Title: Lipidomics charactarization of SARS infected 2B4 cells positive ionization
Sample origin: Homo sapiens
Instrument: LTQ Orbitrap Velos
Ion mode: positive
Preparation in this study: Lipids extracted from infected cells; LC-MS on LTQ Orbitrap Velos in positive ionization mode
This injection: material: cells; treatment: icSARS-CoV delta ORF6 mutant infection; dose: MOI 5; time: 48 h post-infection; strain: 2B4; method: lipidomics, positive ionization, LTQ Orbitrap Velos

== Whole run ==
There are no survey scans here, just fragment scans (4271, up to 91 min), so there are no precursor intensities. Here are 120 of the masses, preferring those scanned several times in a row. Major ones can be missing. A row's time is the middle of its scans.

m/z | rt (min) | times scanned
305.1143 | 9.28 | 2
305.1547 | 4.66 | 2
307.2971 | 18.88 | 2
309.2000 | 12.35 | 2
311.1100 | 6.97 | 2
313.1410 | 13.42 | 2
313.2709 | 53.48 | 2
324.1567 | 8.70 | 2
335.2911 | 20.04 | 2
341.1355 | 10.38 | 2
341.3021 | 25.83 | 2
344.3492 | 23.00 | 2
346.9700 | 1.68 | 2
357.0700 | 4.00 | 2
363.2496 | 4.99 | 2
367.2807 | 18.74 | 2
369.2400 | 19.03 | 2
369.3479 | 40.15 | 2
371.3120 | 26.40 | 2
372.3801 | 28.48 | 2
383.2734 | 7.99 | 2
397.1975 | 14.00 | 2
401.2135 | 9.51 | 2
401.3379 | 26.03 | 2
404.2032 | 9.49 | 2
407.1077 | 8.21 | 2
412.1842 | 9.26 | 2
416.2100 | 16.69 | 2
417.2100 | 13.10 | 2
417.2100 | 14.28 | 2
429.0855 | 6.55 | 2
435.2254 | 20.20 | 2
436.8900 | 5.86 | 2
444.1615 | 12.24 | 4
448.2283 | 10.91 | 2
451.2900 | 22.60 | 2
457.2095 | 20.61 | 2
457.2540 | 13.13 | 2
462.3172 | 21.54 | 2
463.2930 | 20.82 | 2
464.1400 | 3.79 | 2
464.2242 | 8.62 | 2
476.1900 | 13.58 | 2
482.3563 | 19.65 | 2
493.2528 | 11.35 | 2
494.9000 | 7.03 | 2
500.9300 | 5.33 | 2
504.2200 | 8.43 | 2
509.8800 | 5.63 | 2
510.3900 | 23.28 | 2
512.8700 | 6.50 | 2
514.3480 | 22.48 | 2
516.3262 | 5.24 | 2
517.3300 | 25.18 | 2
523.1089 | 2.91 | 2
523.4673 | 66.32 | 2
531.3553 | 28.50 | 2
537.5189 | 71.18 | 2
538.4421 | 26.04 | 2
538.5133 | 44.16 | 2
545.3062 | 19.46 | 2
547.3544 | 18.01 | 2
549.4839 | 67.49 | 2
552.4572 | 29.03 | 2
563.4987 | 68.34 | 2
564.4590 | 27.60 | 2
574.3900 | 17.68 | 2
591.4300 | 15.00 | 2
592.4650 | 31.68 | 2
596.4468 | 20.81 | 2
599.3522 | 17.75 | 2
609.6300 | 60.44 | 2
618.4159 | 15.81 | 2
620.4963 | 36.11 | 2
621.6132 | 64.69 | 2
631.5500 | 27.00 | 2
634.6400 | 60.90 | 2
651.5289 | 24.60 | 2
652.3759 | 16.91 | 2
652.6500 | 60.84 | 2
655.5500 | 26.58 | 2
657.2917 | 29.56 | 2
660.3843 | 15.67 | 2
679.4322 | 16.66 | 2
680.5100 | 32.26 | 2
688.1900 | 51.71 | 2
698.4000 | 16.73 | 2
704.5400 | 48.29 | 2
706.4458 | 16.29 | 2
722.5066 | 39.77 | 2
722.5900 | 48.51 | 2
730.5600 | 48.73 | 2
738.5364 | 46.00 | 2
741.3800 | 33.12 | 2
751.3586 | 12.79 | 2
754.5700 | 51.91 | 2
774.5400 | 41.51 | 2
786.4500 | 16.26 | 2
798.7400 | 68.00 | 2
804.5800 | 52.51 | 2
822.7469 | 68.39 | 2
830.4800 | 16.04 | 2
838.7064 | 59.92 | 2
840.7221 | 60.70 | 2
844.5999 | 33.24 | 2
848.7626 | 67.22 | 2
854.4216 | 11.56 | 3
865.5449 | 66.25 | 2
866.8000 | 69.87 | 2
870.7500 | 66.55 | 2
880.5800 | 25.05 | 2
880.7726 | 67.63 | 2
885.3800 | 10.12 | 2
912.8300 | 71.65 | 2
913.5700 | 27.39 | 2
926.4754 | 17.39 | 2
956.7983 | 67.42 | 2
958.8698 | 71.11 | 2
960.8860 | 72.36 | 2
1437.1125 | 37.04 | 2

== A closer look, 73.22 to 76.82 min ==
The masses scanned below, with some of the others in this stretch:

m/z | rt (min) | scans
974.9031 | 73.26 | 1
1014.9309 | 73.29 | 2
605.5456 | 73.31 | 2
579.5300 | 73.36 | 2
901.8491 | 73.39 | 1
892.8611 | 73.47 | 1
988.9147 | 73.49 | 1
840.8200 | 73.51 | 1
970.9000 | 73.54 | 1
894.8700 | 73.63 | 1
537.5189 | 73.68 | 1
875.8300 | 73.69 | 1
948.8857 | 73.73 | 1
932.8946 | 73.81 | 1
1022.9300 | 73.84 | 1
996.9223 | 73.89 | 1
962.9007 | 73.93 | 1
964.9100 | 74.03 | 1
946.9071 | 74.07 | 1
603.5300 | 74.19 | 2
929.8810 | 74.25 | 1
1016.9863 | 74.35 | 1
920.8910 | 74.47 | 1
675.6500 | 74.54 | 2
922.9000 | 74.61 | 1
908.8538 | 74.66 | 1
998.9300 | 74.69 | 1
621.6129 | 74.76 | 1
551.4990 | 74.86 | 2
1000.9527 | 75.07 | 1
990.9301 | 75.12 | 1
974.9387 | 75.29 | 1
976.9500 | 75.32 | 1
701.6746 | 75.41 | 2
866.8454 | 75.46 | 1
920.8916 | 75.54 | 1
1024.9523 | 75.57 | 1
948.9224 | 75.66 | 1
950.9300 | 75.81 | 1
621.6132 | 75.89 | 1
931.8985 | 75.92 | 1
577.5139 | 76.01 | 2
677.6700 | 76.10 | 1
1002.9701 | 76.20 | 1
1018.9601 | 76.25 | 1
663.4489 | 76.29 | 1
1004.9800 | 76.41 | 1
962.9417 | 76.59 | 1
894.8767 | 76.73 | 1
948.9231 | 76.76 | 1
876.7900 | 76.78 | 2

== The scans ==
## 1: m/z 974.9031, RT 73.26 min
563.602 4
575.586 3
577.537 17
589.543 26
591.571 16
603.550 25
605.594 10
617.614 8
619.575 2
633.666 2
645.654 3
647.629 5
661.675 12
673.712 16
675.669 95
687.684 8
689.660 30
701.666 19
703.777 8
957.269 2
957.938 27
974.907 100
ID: Tentative composition C62H120NO6+.

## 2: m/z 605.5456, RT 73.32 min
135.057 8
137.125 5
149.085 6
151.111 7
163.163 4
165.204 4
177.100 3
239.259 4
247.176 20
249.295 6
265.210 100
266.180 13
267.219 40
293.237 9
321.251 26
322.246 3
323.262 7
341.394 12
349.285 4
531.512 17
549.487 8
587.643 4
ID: The ion is C39H73O4+. This scan alone may not settle the call.

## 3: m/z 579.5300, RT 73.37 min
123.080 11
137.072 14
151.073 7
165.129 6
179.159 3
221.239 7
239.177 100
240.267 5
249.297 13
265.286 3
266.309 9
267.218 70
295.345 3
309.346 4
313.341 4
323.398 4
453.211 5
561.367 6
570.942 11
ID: Tentative composition C37H71O4+.
Annotated peaks: 239.177 C18H23+; 123.080 C8H11O+

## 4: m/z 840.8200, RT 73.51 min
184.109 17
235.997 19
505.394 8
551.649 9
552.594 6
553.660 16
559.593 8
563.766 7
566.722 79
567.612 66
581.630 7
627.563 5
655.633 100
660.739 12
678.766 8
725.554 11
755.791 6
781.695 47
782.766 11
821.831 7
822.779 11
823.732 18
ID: Tentative composition C53H108NO5+. The selected precursor is its M+2 isotope peak.

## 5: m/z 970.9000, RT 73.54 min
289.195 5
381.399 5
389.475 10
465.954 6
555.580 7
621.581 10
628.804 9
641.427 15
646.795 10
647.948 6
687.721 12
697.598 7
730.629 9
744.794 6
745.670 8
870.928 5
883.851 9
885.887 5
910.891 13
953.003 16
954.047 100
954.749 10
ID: Tentative composition C63H118NO5+. The selected precursor is its M+2 isotope peak.

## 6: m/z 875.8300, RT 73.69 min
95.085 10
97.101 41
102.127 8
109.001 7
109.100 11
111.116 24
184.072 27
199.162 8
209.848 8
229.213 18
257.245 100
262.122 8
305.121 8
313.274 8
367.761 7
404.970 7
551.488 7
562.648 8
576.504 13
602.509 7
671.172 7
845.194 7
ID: Small ions: 111.116 C8H15+, 109.100 C8H13+, 102.127 C6H16N+, 97.101 C7H13+, 95.085 C7H11+.

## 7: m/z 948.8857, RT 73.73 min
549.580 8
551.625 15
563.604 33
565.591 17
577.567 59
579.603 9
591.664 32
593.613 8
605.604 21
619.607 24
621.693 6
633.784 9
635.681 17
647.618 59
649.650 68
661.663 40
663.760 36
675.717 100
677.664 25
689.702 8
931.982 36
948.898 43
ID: Tentative composition C60H118NO6+.

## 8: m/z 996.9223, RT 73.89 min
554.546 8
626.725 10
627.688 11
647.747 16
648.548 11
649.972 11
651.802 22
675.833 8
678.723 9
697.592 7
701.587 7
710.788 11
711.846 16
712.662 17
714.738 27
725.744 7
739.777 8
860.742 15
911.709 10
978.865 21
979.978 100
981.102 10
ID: Tentative composition C65H122NO5+. This scan alone may not settle the call.

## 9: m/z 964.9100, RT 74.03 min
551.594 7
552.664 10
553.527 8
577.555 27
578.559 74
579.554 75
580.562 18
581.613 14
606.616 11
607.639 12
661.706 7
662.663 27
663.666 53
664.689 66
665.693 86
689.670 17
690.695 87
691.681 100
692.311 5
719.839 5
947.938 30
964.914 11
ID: Tentative composition C61H120NO6+. The selected precursor is its M+2 isotope peak.

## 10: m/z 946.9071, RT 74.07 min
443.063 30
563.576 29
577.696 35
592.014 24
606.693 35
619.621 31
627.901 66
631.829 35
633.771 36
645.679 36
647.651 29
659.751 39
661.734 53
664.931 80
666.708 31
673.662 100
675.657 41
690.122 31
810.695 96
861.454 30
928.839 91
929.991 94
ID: Tentative composition C61H120NO5+. This scan alone may not settle the call.

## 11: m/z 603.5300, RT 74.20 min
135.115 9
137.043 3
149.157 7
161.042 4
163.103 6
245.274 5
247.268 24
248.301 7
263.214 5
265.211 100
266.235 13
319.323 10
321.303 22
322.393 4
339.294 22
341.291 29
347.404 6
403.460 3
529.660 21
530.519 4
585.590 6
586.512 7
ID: The ion is C39H71O4+. This scan alone may not settle the call.

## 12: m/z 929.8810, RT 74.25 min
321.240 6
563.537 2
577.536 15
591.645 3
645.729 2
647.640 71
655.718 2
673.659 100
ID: Tentative composition C61H117O5+. This ion alone may not settle the call. Some main peaks are unassigned, so the spectrum may be mixed.

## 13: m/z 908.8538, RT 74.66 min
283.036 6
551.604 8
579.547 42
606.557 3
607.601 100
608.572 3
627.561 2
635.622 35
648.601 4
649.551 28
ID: Tentative composition C57H114NO6+. This scan alone may not settle the call.

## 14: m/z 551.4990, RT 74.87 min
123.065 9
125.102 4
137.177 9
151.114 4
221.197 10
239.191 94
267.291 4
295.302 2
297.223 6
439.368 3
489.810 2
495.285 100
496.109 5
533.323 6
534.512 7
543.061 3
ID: The ion is C35H67O4+. This scan alone may not settle the call.

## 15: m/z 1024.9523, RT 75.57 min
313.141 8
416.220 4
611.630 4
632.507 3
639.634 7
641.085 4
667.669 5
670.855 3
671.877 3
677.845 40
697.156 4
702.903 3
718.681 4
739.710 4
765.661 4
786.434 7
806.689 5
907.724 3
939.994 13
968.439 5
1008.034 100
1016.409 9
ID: Tentative composition C67H126NO5+. This scan alone may not settle the call. Some main peaks are unassigned, so the spectrum may be mixed.

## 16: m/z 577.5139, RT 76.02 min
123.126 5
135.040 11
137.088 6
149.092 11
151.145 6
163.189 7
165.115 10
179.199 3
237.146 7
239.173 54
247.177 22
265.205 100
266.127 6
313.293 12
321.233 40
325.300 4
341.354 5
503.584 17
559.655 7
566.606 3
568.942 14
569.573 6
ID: Tentative composition C37H69O4+. This scan alone may not settle the call.

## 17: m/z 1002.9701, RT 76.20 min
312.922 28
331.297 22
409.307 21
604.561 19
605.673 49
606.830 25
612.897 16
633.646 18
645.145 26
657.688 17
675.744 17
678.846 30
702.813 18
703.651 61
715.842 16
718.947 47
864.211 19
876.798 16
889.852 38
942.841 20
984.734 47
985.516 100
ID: Tentative composition C65H128NO5+. This scan alone may not settle the call.

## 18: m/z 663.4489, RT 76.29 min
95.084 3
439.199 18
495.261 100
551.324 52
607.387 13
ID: Likely Tris(2,4-di-tert-butylphenyl)phosphate, CC(C)(C)c1ccc(OP(=O)(Oc2ccc(C(C)(C)C)cc2C(C)(C)C)Oc2ccc(C(C)(C)C)cc2C(C)(C)C)c(C(C)(C)C)c1 or a close isomer (C42H63O4P, [M+H]+).
Possible structures for C42H63O4P [M+H]+ (probability): 0.43 Tris(2,4-di-tert-butylphenyl)phosphate, CC(C)(C)c1ccc(OP(=O)(Oc2ccc(C(C)(C)C)cc2C(C)(C)C)Oc2ccc(C(C)(C)C)cc2C(C)(C)C)c(C(C)(C)C)c1; 0.04 tris(3,5-ditert-butylphenyl) phosphate, CC(C)(C)c1cc(OP(=O)(Oc2cc(C(C)(C)C)cc(C(C)(C)C)c2)Oc2cc(C(C)(C)C)cc(C(C)(C)C)c2)cc(C(C)(C)C)c1; 0.53 not listed
Annotated peaks: 607.387 C38H56O4P+ loss of C4H8; 551.324 C34H48O4P+; 495.261 C30H40O4P+; 439.199 C26H32O4P+

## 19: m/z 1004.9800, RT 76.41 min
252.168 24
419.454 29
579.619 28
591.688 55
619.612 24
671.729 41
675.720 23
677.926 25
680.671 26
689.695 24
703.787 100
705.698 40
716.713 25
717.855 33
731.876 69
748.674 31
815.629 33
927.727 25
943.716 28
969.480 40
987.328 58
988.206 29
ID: Tentative composition C65H128NO5+. The selected precursor is its M+2 isotope peak.

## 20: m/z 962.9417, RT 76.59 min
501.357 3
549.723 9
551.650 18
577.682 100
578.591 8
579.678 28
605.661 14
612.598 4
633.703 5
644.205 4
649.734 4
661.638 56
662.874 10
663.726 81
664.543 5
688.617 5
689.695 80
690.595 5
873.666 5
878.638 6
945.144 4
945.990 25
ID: Tentative composition C62H124NO5+. This scan alone may not settle the call.

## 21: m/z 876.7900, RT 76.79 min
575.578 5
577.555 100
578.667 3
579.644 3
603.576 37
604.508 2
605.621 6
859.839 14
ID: The ion is C55H106NO6+. This scan alone may not settle the call.

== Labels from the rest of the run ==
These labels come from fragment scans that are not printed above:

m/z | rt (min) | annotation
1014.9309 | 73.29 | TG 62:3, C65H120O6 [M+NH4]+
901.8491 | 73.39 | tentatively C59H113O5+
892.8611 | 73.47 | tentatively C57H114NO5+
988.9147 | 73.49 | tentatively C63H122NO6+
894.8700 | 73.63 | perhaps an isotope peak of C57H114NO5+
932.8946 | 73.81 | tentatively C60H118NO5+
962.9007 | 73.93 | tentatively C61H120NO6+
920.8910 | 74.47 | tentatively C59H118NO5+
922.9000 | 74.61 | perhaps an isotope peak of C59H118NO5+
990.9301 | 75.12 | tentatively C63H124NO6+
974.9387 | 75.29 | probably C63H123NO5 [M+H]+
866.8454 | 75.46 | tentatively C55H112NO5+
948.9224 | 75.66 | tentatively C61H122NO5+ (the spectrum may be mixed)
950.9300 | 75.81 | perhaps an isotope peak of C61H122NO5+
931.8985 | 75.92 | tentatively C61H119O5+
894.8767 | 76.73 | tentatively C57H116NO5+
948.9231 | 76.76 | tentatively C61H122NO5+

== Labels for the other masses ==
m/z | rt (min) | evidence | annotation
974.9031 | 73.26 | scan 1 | tentatively C62H120NO6+
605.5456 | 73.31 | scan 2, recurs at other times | probably C39H73O4+ (perhaps background, or a peak's tail)
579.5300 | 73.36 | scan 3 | tentatively C37H71O4+
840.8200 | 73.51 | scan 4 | perhaps an isotope peak of C53H108NO5+
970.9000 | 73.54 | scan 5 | perhaps an isotope peak of C63H118NO5+
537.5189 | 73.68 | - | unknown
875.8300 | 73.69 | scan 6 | unknown
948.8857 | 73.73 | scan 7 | tentatively C60H118NO6+
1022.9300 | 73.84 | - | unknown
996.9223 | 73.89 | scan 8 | tentatively C65H122NO5+
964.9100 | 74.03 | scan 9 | perhaps an isotope peak of C61H120NO6+
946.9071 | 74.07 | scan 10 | tentatively C61H120NO5+
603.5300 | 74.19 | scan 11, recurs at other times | probably C39H71O4+ (perhaps background, or a peak's tail)
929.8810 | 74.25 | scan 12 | tentatively C61H117O5+ (the spectrum may be mixed)
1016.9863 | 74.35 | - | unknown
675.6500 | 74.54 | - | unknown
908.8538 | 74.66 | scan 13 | tentatively C57H114NO6+
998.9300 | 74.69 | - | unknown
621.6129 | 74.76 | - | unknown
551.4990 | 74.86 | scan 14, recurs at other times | probably C35H67O4+ (perhaps background, or a peak's tail)
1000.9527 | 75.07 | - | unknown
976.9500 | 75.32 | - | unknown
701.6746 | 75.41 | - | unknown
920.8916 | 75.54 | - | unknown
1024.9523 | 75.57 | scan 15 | tentatively C67H126NO5+ (the spectrum may be mixed)
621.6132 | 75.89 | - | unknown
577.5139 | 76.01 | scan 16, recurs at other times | tentatively C37H69O4+ (perhaps background, or a peak's tail)
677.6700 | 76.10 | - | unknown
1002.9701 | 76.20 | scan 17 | tentatively C65H128NO5+
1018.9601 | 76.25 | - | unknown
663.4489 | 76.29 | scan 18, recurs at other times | likely Tris(2,4-di-tert-butylphenyl)phosphate or an isomer, C42H63O4P [M+H]+, usually a lab contaminant (perhaps background, or a peak's tail)
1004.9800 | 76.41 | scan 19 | perhaps an isotope peak of C65H128NO5+
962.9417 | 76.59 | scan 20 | tentatively C62H124NO5+
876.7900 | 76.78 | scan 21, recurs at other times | probably C55H106NO6+ (perhaps background, or a peak's tail)